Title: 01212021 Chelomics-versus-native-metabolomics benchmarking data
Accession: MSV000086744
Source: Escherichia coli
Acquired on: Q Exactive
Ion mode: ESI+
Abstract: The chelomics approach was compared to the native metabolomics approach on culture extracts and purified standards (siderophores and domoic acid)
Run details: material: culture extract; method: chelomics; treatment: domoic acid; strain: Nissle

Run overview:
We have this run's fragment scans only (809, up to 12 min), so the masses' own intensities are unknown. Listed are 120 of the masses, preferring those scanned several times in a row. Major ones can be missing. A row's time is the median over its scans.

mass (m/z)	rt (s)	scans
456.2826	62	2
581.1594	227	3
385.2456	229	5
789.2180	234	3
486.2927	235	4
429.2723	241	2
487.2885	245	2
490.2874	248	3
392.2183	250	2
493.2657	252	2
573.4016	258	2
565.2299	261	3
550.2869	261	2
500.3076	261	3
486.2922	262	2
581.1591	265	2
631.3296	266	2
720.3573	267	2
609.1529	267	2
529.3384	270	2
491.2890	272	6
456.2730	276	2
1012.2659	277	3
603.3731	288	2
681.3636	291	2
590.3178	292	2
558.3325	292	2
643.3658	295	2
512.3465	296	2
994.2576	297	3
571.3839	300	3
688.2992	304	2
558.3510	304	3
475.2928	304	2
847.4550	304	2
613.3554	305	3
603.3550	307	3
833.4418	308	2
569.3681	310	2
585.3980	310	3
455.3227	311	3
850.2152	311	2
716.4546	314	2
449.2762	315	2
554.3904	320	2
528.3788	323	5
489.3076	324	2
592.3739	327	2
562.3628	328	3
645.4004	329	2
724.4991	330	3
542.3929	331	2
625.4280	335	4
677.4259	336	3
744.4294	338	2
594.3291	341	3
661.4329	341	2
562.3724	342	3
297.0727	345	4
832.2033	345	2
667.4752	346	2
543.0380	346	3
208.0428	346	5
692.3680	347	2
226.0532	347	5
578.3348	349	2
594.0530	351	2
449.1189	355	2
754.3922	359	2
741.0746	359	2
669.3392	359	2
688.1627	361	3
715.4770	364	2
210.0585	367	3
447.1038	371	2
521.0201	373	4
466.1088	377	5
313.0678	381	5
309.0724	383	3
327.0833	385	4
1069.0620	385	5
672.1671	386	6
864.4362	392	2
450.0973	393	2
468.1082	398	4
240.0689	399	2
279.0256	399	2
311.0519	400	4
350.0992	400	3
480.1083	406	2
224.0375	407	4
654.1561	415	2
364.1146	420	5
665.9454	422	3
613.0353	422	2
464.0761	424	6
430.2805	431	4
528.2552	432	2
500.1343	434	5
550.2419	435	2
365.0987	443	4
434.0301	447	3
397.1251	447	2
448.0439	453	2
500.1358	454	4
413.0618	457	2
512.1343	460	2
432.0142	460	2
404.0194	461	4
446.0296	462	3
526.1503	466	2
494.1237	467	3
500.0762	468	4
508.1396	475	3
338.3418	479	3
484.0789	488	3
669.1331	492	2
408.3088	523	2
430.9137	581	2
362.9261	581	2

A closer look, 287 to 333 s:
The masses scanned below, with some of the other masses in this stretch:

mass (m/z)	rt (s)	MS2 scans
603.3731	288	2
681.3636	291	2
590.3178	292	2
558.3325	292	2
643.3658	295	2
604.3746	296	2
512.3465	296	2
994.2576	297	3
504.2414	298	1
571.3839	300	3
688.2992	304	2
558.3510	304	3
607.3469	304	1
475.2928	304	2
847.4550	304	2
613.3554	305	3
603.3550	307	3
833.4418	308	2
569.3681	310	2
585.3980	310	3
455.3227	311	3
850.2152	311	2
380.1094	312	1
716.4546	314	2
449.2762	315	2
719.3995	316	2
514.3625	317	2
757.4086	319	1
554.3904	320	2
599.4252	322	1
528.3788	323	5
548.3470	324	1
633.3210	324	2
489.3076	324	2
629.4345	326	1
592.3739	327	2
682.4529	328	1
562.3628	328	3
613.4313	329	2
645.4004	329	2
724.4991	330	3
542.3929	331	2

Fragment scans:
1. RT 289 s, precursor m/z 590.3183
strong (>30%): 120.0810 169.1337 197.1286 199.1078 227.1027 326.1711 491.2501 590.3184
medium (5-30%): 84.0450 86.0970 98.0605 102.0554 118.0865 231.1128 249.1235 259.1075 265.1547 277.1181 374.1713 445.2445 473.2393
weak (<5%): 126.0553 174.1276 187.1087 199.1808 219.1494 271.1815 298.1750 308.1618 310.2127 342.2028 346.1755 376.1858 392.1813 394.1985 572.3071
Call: Ion C29H44N5O8+, likely [M+H]+ of C29H43N5O8; structure open. (p = 1.00). Class: Polypeptides.
Chance of each structure for C29H43N5O8 [M+H]+: CC(C)C(N)C(=O)N1CCCC1C(=O)NC(CCC(=O)O)C(=O)NC(Cc1ccccc1)C(=O)NC(C(=O)O)C(C)C (in silico) (0.21) | other (0.79)
Assigned peaks: 84.0450 = C4H6NO+ | 86.0970 = C5H12N+ | 98.0605 = C5H8NO+ | 102.0554 = C4H8NO2+ | 118.0865 = C5H12NO2+ | 120.0810 = C8H10N+ | 169.1337 = C9H17N2O+ | 197.1286 = C10H17N2O2+ | 199.1078 = C9H15N2O3+ | 227.1027 = C10H15N2O4+ | 231.1128 = C13H15N2O2+ | 249.1235 = C13H17N2O3+ | 259.1075 = C14H15N2O3+ | 265.1547 = C14H21N2O3+ | 277.1181 = C14H17N2O4+ | 326.1711 = C15H24N3O5+ | 374.1713 = C19H24N3O5+ | 445.2445 = C23H33N4O5+ (C6H11NO3 lost) | 473.2393 = C24H33N4O6+ (C5H11NO2 lost) | 491.2501 = C24H35N4O7+ (C5H9NO lost) | 590.3184 = precursor

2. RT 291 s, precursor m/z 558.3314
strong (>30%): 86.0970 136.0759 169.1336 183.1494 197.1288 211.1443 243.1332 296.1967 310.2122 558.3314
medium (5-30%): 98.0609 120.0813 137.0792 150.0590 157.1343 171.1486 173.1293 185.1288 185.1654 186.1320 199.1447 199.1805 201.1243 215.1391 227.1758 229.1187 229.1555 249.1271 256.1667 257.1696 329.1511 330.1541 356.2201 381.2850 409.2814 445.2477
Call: Ion C26H48N5O6S+, likely [M+H]+ of C26H47N5O6S; structure open. (p = 0.82).
Assigned peaks: 86.0970 = C5H12N+ | 98.0609 = C5H8NO+ | 120.0813 = C8H10N+ | 136.0759 = C8H10NO+ | 150.0590 = C5H12NO2S+ | 157.1343 = C8H17N2O+ | 169.1336 = C9H17N2O+ | 173.1293 = C8H17N2O2+ | 183.1494 = C10H19N2O+ | 185.1288 = C9H17N2O2+ | 185.1654 = C10H21N2O+ | 197.1288 = C10H17N2O2+ | 199.1447 = C10H19N2O2+ | 199.1805 = C11H23N2O+ | 201.1243 = C9H17N2O3+ | 211.1443 = C11H19N2O2+ | 215.1391 = C10H19N2O3+ | 227.1758 = C12H23N2O2+ | 229.1187 = C10H17N2O4+ | 229.1555 = C11H21N2O3+ | 256.1667 = C12H22N3O3+ | 257.1696 = C13H25N2OS+ | 296.1967 = C15H26N3O3+ | 310.2122 = C16H28N3O3+ | 329.1511 = C10H25N4O6S+ | 330.1541 = C13H22N4O6+• | 409.2814 = C21H37N4O4+ (C5H11NO2S lost) | 445.2477 = C20H37N4O5S+ (C6H11NO lost) | 558.3314 = precursor

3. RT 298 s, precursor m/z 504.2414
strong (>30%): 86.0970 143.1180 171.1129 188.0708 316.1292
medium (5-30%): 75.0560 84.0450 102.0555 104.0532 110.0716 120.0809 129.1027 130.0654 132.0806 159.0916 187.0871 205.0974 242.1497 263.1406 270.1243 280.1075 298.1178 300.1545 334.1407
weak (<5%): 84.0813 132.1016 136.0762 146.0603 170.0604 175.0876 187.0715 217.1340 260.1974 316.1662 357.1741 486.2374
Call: Small ions: 159.0916 C10H11N2+, 132.0806 C9H10N+, 130.0654 C9H8N+, 129.1027 C6H13N2O+, 120.0809 C8H10N+, 102.0555 C4H8NO2+, 86.0970 C5H12N+, 84.0450 C4H6NO+, 75.0560 C2H7N2O+. Often a marker: 159.0916 (tryptophan immonium), 130.0654 (indole methylene), 120.0809 (phenylalanine immonium); isomers are possible.

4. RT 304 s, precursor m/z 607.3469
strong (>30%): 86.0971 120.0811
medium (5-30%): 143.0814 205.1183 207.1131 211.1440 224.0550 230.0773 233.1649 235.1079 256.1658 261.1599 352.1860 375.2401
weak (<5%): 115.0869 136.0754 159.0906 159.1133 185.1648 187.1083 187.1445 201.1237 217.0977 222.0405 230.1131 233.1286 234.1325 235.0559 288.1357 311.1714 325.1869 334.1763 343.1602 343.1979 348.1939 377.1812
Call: Ion C29H47N6O8+, likely [M+H]+ of C29H46N6O8; structure open. (p = 0.82). Class: Polypeptides.
Assigned peaks: 86.0971 = C5H12N+ | 115.0869 = C5H11N2O+ | 120.0811 = C8H10N+ | 143.0814 = C6H11N2O2+ | 187.1445 = C9H19N2O2+ | 205.1183 = C8H17N2O4+ | 207.1131 = C11H15N2O2+ | 211.1440 = C11H19N2O2+ | 224.0550 = C10H10NO5+ | 230.0773 = C8H12N3O5+ | 233.1649 = C14H21N2O+ | 235.1079 = C12H15N2O3+ | 256.1658 = C12H22N3O3+ | 261.1599 = C15H21N2O2+ | 334.1763 = C17H24N3O4+

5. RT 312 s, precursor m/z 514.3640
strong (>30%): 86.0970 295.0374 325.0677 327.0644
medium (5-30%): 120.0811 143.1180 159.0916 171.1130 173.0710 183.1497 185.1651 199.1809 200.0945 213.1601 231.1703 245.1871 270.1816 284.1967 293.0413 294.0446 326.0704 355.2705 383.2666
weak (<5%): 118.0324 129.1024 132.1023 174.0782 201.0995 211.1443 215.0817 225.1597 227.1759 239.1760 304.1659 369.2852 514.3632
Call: Ion C25H48N5O6+, likely [M+H]+ of C25H47N5O6; structure open. Some main peaks are unassigned, so the spectrum may be mixed.

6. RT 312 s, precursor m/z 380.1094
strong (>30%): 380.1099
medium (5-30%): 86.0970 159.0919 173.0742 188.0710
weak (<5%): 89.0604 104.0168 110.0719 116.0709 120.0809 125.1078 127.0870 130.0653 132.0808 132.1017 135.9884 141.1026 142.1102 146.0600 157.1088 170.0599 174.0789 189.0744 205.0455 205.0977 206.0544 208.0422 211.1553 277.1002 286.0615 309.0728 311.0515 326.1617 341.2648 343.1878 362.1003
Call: Ion C17H22N3O3S2+, likely [M+H]+ of C17H21N3O3S2; structure open. (p = 0.75). Class: Carboxylic acids and derivatives.
Chance of each structure for C17H21N3O3S2 [M+H]+: CC=CSSCC(N)C(=O)NC(Cc1c[nH]c2ccccc12)C(=O)O (in silico) (0.20) | other (0.80)
Assigned peaks: 86.0970 = C5H12N+ | 104.0168 = C3H6NOS+ | 110.0719 = C5H8N3+ | 116.0709 = C5H10NO2+ | 120.0809 = C8H10N+ | 125.1078 = C7H13N2+ | 127.0870 = C6H11N2O+ | 130.0653 = C9H8N+ | 132.0808 = C9H10N+ | 132.1017 = C6H14NO2+ | 135.9884 = C3H6NOS2+ | 141.1026 = C7H13N2O+ | 146.0600 = C9H8NO+ | 159.0919 = C10H11N2+ | 173.0742 = C7H13N2OS+ | 188.0710 = C11H10NO2+ (C6H12N2OS2 lost) | 205.0977 = C11H13N2O2+ (C6H9NOS2 lost) | 208.0422 = C10H10NO2S+ (C7H12N2OS lost) | 277.1002 = C14H17N2O2S+ (C3H5NOS lost) | 286.0615 = C15H14N2S2+• | 309.0728 = C14H17N2O2S2+ (C3H5NO lost) | 311.0515 = C13H15N2O3S2+ (C4H7N lost) | 362.1003 = C17H20N3O2S2+ (H2O lost) | 380.1099 = precursor

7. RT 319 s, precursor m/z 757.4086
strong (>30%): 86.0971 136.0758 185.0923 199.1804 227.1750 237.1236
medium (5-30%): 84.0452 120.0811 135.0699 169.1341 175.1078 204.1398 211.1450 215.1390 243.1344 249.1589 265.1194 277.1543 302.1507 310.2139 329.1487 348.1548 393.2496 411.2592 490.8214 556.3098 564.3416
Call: Small ions: 120.0811 C8H10N+, 86.0971 C5H12N+, 84.0452 C4H6NO+. Often a marker: 86.0971 (leucine or isoleucine immonium); isomers are possible.

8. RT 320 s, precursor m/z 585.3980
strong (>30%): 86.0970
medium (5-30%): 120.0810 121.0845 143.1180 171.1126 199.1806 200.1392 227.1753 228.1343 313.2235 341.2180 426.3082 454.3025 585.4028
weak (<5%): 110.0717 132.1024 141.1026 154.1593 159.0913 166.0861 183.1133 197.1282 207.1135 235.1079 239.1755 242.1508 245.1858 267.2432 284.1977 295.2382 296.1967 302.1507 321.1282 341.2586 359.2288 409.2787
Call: Ion C28H53N6O7+, likely [M+H]+ of C28H52N6O7; structure open. (p = 0.93).
Assigned peaks: 86.0970 = C5H12N+ | 120.0810 = C8H10N+ | 143.1180 = C7H15N2O+ | 171.1126 = C8H15N2O2+ | 199.1806 = C11H23N2O+ | 200.1392 = C9H18N3O2+ | 227.1753 = C12H23N2O2+ | 228.1343 = C10H18N3O3+ | 267.2432 = C16H31N2O+ | 284.1977 = C14H26N3O3+ | 313.2235 = C15H29N4O3+ | 341.2180 = C16H29N4O4+ | 426.3082 = C21H40N5O4+ (C7H13NO3 lost) | 454.3025 = C22H40N5O5+ (C6H13NO2 lost) | 585.4028 = precursor

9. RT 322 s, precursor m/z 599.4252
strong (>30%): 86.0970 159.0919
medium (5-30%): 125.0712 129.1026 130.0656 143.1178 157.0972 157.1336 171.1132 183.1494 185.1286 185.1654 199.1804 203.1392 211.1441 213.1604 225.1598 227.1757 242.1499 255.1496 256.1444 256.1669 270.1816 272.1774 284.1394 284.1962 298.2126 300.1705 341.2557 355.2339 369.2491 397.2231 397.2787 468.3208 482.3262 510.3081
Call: Small ions: 159.0919 C10H11N2+, 130.0656 C9H8N+, 86.0970 C5H12N+. Often a marker: 159.0919 (tryptophan immonium), 86.0970 (leucine or isoleucine immonium); isomers are possible.

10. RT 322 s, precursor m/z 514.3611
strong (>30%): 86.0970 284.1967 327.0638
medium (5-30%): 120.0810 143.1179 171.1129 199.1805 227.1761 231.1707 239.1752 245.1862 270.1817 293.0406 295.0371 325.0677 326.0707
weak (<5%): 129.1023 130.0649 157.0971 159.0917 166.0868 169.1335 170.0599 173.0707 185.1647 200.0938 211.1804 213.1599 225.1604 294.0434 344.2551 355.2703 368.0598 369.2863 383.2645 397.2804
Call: Ion C25H48N5O6+, likely [M+H]+ of C25H47N5O6; structure open. (p = 0.97).
Assigned peaks: 86.0970 = C5H12N+ | 120.0810 = C8H10N+ | 143.1179 = C7H15N2O+ | 171.1129 = C8H15N2O2+ | 199.1805 = C11H23N2O+ | 225.1604 = C12H21N2O2+ | 227.1761 = C12H23N2O2+ | 231.1707 = C11H23N2O3+ | 239.1752 = C13H23N2O2+ | 245.1862 = C12H25N2O3+ | 270.1817 = C13H24N3O3+ | 284.1967 = C14H26N3O3+ | 355.2703 = C18H35N4O3+ (C7H13NO3 lost) | 369.2863 = C19H37N4O3+ (C6H11NO3 lost) | 383.2645 = C19H35N4O4+ (C6H13NO2 lost) | 397.2804 = C20H37N4O4+ (C5H11NO2 lost)

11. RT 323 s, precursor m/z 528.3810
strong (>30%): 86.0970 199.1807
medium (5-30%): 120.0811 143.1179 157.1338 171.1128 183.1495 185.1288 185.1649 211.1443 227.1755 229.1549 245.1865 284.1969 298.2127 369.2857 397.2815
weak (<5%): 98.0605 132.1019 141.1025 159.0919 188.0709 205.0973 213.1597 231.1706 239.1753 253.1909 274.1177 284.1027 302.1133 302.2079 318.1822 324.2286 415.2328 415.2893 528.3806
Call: Small ions: 120.0811 C8H10N+, 86.0970 C5H12N+. Often a marker: 86.0970 (leucine or isoleucine immonium); isomers are possible. Formula candidates: C31H50N3O4+ 0.16.

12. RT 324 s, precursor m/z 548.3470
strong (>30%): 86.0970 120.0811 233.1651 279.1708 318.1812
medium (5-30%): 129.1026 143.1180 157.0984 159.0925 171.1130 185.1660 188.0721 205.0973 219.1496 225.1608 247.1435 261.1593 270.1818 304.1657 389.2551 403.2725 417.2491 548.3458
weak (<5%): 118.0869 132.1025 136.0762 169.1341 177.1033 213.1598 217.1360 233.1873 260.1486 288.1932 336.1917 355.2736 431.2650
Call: Small ions: 120.0811 C8H10N+, 86.0970 C5H12N+. Often a marker: 120.0811 (phenylalanine immonium), 86.0970 (leucine or isoleucine immonium); isomers are possible.

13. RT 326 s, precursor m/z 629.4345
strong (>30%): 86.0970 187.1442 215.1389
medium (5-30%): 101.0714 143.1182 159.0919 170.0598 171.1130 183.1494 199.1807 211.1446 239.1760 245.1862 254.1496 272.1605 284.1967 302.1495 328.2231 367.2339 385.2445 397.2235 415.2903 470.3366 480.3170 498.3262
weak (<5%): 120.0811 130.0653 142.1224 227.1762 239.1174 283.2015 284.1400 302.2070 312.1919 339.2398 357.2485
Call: Small ions: 159.0919 C10H11N2+, 101.0714 C4H9N2O+, 86.0970 C5H12N+. Often a marker: 86.0970 (leucine or isoleucine immonium); isomers are possible.

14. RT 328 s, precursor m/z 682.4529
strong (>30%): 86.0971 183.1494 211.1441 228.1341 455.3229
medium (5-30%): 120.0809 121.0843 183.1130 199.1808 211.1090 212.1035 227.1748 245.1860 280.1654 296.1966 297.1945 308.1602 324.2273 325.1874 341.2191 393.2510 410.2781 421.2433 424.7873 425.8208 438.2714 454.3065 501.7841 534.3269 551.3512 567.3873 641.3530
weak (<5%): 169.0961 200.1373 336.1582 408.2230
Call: Ion C33H60N7O8+, likely [M+H]+ of C33H59N7O8; structure open. (p = 0.84).
Assigned peaks: 86.0971 = C5H12N+ | 120.0809 = C8H10N+ | 183.1130 = C9H15N2O2+ | 183.1494 = C10H19N2O+ | 199.1808 = C11H23N2O+ | 211.1090 = C10H15N2O3+ | 211.1441 = C11H19N2O2+ | 212.1035 = C9H14N3O3+ | 228.1341 = C10H18N3O3+ | 245.1860 = C12H25N2O3+ | 280.1654 = C14H22N3O3+ | 296.1966 = C15H26N3O3+ | 308.1602 = C15H22N3O4+ | 336.1582 = C17H18N7O+ | 438.2714 = C21H36N5O5+ | 455.3229 = C23H43N4O5+

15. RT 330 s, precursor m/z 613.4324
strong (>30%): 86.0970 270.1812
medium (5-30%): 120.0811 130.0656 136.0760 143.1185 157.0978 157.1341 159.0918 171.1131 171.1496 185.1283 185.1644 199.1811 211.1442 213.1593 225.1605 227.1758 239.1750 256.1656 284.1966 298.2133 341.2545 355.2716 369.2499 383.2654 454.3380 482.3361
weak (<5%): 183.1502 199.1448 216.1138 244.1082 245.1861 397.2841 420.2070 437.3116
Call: Small ions: 159.0918 C10H11N2+, 157.1341 C8H17N2O+, 143.1185 C7H15N2O+, 130.0656 C9H8N+, 120.0811 C8H10N+, 86.0970 C5H12N+. Often a marker: 159.0918 (tryptophan immonium), 120.0811 (phenylalanine immonium), 86.0970 (leucine or isoleucine immonium); isomers are possible.

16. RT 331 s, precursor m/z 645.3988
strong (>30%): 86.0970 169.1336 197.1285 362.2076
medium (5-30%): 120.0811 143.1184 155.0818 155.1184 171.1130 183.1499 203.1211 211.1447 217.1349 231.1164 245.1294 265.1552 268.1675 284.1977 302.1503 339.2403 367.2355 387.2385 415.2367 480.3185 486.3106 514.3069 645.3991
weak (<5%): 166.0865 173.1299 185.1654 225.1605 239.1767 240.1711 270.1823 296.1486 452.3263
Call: Ion C30H57N6O7S+, likely [M+H]+ of C30H56N6O7S; structure open. A better scan would help confirm this. (p = 0.76).
Assigned peaks: 86.0970 = C5H12N+ | 120.0811 = C8H10N+ | 143.1184 = C7H15N2O+ | 155.0818 = C7H11N2O2+ | 155.1184 = C8H15N2O+ | 169.1336 = C9H17N2O+ | 171.1130 = C8H15N2O2+ | 183.1499 = C10H19N2O+ | 185.1654 = C10H21N2O+ | 197.1285 = C10H17N2O2+ | 203.1211 = C9H19N2OS+ | 211.1447 = C11H19N2O2+ | 217.1349 = C13H17N2O+ | 240.1711 = C12H22N3O2+ | 245.1294 = C14H17N2O2+ | 265.1552 = C14H21N2O3+ | 284.1977 = C14H26N3O3+ | 362.2076 = C19H28N3O4+ | 367.2355 = C18H31N4O4+ | 486.3106 = C23H44N5O4S+ (C7H13NO3 lost) | 514.3069 = C24H44N5O5S+ (C6H13NO2 lost) | 645.3991 = precursor

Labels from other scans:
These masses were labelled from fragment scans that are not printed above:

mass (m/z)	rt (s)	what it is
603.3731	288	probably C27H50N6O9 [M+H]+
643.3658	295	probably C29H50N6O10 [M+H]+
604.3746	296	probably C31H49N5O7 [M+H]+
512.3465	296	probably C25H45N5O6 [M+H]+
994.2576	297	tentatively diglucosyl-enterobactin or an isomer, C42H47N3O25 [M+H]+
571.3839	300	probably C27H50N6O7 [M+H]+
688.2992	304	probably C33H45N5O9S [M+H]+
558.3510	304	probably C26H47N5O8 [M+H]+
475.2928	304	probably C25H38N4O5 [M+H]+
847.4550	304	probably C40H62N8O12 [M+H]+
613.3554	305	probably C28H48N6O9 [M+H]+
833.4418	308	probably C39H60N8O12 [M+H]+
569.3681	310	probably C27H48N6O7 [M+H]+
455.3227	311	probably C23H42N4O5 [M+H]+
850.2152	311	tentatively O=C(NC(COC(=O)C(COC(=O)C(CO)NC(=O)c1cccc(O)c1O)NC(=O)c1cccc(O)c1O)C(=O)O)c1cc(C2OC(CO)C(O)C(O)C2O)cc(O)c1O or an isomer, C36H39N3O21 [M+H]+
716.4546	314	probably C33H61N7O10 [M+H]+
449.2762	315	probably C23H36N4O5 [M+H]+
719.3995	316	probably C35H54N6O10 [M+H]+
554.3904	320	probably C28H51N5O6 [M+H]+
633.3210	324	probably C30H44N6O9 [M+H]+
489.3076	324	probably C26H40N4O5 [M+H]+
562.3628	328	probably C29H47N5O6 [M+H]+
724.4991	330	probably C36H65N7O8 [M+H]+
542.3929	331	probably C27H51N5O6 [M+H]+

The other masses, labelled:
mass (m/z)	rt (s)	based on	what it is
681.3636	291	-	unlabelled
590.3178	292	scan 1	probably C29H43N5O8 [M+H]+
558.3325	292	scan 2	probably C26H47N5O6S [M+H]+
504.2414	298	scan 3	unlabelled
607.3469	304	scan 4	probably C29H46N6O8 [M+H]+
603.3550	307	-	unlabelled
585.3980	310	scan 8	probably C28H52N6O7 [M+H]+
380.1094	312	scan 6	probably C17H21N3O3S2 [M+H]+
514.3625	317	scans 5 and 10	probably C25H47N5O6 [M+H]+ (the spectrum may be mixed)
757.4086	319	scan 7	unlabelled
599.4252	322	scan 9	unlabelled
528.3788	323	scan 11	unlabelled
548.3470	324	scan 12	unlabelled
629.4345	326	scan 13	unlabelled
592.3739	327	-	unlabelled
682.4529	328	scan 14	probably C33H59N7O8 [M+H]+
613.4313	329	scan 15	unlabelled
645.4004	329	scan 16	probably C30H56N6O7S [M+H]+